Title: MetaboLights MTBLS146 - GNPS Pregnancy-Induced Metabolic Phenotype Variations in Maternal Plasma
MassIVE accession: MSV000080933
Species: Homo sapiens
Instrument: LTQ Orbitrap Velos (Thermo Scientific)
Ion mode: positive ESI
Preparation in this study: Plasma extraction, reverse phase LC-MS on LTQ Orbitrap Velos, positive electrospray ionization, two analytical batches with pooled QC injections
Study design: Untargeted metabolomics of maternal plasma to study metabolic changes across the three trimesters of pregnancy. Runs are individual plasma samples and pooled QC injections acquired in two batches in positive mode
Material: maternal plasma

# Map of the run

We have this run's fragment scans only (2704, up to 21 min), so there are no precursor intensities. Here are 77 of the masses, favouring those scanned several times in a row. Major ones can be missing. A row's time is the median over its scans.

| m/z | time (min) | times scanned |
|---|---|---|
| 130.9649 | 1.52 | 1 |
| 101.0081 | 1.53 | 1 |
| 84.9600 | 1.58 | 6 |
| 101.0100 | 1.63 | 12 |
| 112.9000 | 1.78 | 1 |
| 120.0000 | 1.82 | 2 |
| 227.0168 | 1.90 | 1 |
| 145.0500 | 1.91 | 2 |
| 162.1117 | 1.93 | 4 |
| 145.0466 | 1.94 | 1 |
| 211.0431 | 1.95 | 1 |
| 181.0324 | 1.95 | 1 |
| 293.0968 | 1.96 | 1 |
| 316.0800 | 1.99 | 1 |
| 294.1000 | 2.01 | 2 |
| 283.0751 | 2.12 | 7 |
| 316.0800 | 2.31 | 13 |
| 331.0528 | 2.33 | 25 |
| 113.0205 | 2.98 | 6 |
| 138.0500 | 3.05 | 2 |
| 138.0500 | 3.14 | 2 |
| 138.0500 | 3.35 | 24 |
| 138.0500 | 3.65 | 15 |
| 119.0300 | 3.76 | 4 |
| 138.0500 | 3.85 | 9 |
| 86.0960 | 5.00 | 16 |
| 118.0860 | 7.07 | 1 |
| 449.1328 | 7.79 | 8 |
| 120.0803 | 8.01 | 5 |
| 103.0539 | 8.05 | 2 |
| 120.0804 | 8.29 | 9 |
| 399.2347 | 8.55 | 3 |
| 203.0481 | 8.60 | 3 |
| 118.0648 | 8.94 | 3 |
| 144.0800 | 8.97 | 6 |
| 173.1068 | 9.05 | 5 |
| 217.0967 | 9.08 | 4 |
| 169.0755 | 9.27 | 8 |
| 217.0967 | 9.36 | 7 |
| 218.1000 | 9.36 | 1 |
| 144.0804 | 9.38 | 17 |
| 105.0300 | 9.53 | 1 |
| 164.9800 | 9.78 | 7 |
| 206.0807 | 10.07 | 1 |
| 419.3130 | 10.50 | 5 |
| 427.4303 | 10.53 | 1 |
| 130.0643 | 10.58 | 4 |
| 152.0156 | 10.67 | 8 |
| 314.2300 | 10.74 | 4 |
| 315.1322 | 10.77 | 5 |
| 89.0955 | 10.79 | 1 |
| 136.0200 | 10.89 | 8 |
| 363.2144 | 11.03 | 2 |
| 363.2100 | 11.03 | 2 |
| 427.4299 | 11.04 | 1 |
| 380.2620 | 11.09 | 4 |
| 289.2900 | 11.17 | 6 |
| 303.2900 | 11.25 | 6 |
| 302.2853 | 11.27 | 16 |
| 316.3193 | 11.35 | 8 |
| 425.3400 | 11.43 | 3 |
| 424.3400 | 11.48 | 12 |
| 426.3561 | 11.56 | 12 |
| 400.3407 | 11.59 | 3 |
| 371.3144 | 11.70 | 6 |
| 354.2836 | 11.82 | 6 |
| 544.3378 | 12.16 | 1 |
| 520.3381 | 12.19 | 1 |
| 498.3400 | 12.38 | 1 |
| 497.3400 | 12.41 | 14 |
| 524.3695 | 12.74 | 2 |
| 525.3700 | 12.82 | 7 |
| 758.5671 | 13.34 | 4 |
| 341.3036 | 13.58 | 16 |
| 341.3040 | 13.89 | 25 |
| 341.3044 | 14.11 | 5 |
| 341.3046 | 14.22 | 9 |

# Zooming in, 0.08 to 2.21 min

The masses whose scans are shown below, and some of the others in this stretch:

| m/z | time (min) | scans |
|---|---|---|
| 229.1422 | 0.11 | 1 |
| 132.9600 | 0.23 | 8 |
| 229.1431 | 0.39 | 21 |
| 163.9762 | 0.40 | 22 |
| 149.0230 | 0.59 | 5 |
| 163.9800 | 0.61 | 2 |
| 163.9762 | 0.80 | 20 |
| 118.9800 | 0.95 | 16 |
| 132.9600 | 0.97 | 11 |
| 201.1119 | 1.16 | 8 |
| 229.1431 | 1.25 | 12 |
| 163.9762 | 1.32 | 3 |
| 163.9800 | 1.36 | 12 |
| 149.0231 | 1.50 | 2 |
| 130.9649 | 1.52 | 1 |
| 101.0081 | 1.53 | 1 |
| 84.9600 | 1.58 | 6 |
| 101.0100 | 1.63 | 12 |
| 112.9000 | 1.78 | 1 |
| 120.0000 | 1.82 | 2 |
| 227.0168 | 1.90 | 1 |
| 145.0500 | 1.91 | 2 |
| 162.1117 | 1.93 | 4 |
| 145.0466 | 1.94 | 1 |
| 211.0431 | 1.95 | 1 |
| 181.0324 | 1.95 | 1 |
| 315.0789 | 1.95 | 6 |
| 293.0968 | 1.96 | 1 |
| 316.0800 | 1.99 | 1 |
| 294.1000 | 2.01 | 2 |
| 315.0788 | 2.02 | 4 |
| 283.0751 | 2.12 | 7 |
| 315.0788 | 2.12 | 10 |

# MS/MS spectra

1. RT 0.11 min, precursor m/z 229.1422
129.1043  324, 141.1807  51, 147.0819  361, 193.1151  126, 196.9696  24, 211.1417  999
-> Ion formula probably C12H21O4+. A better scan would help confirm this. Much of the strong signal is not assigned to this ion.

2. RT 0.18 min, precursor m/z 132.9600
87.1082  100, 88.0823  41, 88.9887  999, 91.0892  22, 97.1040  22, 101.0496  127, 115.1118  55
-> Reads as inorganic or metal-containing ion. A better scan would help confirm this. Estimated probability 0.78.

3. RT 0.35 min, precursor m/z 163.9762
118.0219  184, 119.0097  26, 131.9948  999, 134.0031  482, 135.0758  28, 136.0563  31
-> Reads as inorganic or metal-containing ion. A better scan would help confirm this. Estimated probability 0.69.

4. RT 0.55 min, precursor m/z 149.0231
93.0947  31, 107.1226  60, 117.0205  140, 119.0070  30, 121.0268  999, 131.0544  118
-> Ion formula probably C8H5O3+. A better scan would help confirm this. Estimated probability 0.83.
Peak assignments:
  121.0268 C7H5O2+ (CO lost)

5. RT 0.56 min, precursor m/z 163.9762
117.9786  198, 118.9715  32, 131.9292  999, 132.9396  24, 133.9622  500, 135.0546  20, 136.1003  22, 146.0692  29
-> Reads as inorganic or metal-containing ion. A better scan would help confirm this. Estimated probability 0.74.

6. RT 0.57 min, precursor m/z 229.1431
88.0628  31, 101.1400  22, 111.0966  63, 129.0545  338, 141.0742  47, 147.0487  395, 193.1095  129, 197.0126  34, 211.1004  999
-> Ion formula probably C12H21O4+. A better scan would help confirm this. Much of the strong signal is not assigned to this ion.

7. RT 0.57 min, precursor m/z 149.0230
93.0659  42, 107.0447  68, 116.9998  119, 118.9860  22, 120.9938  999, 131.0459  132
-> Ion formula probably C8H5O3+. A better scan would help confirm this. Much of the strong signal is not assigned to this ion.

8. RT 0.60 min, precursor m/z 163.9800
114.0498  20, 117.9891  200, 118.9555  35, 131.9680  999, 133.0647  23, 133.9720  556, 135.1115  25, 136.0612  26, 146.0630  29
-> Reads as inorganic or metal-containing ion. A better scan would help confirm this. Estimated probability 0.78.

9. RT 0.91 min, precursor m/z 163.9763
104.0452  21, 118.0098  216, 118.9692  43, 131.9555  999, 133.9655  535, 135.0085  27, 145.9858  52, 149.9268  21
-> Reads as inorganic or metal-containing ion. A better scan would help confirm this. Estimated probability 0.72.

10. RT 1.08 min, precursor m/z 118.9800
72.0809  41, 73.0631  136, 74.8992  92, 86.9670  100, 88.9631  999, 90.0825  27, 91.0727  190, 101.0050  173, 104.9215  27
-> Reads as inorganic or metal-containing ion. A better scan would help confirm this. Estimated probability 0.78.

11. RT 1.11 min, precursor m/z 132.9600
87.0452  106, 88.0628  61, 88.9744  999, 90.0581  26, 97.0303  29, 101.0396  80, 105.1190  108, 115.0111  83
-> Reads as inorganic or metal-containing ion. A better scan would help confirm this. Estimated probability 0.78.

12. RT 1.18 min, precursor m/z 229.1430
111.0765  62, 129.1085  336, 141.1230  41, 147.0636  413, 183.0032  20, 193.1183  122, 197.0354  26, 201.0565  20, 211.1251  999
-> Ion formula probably C12H21O4+. A better scan would help confirm this. Much of the strong signal is not assigned to this ion.

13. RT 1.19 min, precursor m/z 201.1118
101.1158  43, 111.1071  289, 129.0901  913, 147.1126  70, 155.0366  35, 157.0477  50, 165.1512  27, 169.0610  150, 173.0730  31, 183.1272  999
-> Ion formula probably C10H17O4+. A better scan would help confirm this. Much of the strong signal is not assigned to this ion.

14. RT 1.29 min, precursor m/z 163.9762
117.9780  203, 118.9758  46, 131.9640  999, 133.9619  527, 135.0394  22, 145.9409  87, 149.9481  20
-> Reads as inorganic or metal-containing ion. A better scan would help confirm this. Estimated probability 0.69.

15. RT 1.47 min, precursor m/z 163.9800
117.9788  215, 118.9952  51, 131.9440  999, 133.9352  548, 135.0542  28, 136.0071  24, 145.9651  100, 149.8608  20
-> Reads as inorganic or metal-containing ion. A better scan would help confirm this. Estimated probability 0.78.

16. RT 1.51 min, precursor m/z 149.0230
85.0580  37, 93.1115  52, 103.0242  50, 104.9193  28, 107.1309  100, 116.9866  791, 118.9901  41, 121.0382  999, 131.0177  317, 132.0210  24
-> Ion formula probably C8H5O3+. A better scan would help confirm this. Much of the strong signal is not assigned to this ion.

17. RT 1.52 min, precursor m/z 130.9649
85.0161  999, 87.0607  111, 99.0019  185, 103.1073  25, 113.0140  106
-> Reads as inorganic or metal-containing ion. A better scan would help confirm this. Estimated probability 0.68.

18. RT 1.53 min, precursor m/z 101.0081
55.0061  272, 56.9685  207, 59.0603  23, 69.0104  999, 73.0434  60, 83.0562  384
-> Reads as inorganic or metal-containing ion. A better scan would help confirm this. Estimated probability 0.69.

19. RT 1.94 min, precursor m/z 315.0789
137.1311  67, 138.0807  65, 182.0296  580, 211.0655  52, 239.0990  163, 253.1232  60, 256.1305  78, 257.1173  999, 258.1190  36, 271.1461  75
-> Ion formula probably C10H16N2NaO8+. A better scan would help confirm this. Much of the strong signal is not assigned to this ion.

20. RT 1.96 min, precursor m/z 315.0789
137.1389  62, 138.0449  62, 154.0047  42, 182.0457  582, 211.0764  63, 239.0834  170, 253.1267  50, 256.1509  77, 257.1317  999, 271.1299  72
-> Ion formula probably C10H16N2NaO8+. Much of the strong signal is not assigned to this ion.

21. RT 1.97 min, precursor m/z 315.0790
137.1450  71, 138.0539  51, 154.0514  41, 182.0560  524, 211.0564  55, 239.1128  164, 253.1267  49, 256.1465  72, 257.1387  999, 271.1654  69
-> Ion formula probably C10H16N2NaO8+. A better scan would help confirm this. Much of the strong signal is not assigned to this ion.

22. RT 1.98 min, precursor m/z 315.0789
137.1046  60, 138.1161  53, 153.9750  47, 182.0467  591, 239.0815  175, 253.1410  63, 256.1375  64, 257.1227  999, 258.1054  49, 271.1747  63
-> Composition C10H16N2NaO8+; not identified further. A better scan would help confirm this. Much of the strong signal is not assigned to this ion.

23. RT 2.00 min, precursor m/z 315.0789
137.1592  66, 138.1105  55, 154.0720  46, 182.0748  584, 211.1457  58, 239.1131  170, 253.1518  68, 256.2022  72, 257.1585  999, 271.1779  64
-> Ion formula probably C10H16N2NaO8+. A better scan would help confirm this. Much of the strong signal is not assigned to this ion.

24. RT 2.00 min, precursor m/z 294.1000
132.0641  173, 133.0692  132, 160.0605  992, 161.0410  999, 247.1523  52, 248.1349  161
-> Ion formula probably C10H17N2O8+. The selected precursor is its M+1 isotope peak.

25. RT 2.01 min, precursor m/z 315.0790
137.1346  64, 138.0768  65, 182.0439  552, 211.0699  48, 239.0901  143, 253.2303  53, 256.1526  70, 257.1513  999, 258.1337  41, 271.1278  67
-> Composition C10H16N2NaO8+; not identified further. A better scan would help confirm this. Much of the strong signal is not assigned to this ion.

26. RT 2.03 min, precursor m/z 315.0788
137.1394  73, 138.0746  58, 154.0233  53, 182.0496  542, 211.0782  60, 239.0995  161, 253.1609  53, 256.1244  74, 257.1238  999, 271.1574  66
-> Composition C10H16N2NaO8+; not identified further. A better scan would help confirm this. Much of the strong signal is not assigned to this ion.

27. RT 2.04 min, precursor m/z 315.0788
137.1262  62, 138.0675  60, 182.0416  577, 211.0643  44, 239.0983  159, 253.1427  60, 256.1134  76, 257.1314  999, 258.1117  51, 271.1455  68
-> Ion formula probably C10H16N2NaO8+. A better scan would help confirm this. Much of the strong signal is not assigned to this ion.

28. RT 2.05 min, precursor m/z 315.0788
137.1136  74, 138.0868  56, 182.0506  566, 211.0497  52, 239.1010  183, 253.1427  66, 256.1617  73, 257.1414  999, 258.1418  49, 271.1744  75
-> Ion formula probably C10H16N2NaO8+. A better scan would help confirm this. Much of the strong signal is not assigned to this ion.

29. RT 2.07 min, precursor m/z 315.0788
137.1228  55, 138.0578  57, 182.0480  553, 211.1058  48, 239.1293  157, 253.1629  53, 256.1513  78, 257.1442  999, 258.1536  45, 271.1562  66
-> Ion formula probably C10H16N2NaO8+. A better scan would help confirm this. Much of the strong signal is not assigned to this ion.

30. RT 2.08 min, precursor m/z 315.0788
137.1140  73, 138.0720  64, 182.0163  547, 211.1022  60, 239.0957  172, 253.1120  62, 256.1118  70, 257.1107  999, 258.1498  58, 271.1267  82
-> Ion formula probably C10H16N2NaO8+. A better scan would help confirm this. Much of the strong signal is not assigned to this ion.

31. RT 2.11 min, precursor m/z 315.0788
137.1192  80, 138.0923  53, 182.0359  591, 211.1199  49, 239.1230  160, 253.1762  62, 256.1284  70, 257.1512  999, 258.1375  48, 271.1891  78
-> Ion formula probably C10H16N2NaO8+. A better scan would help confirm this. Much of the strong signal is not assigned to this ion.

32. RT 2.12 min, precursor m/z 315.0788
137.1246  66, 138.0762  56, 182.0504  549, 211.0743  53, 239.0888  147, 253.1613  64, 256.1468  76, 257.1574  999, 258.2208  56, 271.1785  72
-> Ion formula probably C10H16N2NaO8+. A better scan would help confirm this. Much of the strong signal is not assigned to this ion.

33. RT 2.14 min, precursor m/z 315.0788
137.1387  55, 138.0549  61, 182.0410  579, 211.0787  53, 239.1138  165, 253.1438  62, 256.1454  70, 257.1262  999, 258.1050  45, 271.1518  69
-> Ion formula probably C10H16N2NaO8+. Much of the strong signal is not assigned to this ion.

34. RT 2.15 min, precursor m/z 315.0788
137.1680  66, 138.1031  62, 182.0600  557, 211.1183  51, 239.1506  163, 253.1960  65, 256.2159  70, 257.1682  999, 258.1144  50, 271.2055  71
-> Ion formula probably C10H16N2NaO8+. A better scan would help confirm this. Much of the strong signal is not assigned to this ion.

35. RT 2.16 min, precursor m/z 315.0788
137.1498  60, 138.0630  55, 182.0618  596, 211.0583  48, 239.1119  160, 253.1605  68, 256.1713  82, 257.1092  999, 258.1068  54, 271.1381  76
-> Ion formula probably C10H16N2NaO8+. A better scan would help confirm this. Much of the strong signal is not assigned to this ion.

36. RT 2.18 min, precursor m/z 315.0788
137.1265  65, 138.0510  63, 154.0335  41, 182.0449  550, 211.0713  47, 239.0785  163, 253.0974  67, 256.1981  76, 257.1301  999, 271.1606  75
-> Ion formula probably C10H16N2NaO8+. A better scan would help confirm this. Much of the strong signal is not assigned to this ion.

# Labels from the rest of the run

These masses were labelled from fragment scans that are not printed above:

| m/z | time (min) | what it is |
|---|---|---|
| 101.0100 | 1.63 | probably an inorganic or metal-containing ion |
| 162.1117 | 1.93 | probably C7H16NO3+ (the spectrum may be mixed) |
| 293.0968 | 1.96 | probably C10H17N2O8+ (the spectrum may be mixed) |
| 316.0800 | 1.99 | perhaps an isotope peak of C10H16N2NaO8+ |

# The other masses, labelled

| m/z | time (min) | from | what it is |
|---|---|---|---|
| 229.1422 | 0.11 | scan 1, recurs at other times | tentatively C12H21O4+ (the spectrum may be mixed) (perhaps background, or a peak's tail) |
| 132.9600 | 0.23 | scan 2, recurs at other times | probably an inorganic or metal-containing ion (perhaps background, or a peak's tail) |
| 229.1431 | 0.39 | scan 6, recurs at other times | tentatively C12H21O4+ (the spectrum may be mixed) (perhaps background, or a peak's tail) |
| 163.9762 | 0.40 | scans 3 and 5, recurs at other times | probably an inorganic or metal-containing ion (perhaps background, or a peak's tail) |
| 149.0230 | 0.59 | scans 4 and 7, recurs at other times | tentatively C8H5O3+ (perhaps background, or a peak's tail) |
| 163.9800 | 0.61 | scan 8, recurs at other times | probably an inorganic or metal-containing ion (perhaps background, or a peak's tail) |
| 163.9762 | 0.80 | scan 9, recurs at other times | probably an inorganic or metal-containing ion (perhaps background, or a peak's tail) |
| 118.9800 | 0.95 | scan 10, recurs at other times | probably an inorganic or metal-containing ion (perhaps background, or a peak's tail) |
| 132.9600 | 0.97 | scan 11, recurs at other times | probably an inorganic or metal-containing ion (perhaps background, or a peak's tail) |
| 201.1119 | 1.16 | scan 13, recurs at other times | tentatively C10H17O4+ (the spectrum may be mixed) (perhaps background, or a peak's tail) |
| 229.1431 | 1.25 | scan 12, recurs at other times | tentatively C12H21O4+ (the spectrum may be mixed) (perhaps background, or a peak's tail) |
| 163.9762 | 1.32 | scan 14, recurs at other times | probably an inorganic or metal-containing ion (perhaps background, or a peak's tail) |
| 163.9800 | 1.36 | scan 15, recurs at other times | probably an inorganic or metal-containing ion (perhaps background, or a peak's tail) |
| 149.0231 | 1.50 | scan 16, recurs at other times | tentatively C8H5O3+ (the spectrum may be mixed) (perhaps background, or a peak's tail) |
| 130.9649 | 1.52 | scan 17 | probably an inorganic or metal-containing ion |
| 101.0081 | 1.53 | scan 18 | probably an inorganic or metal-containing ion |
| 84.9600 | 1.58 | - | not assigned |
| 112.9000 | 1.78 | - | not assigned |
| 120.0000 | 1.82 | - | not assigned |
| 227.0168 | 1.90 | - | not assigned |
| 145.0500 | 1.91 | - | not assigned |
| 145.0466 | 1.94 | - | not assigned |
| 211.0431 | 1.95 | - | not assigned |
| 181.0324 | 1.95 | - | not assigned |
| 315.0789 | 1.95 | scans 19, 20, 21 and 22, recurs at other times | tentatively C10H16N2NaO8+ (the spectrum may be mixed) (perhaps background, or a peak's tail) |
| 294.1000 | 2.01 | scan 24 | perhaps an isotope peak of C10H17N2O8+ |
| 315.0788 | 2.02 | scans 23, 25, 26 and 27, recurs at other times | tentatively C10H16N2NaO8+ (the spectrum may be mixed) (perhaps background, or a peak's tail) |
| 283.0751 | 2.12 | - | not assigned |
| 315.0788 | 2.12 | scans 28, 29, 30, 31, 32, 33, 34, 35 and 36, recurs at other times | tentatively C10H16N2NaO8+ (the spectrum may be mixed) (perhaps background, or a peak's tail) |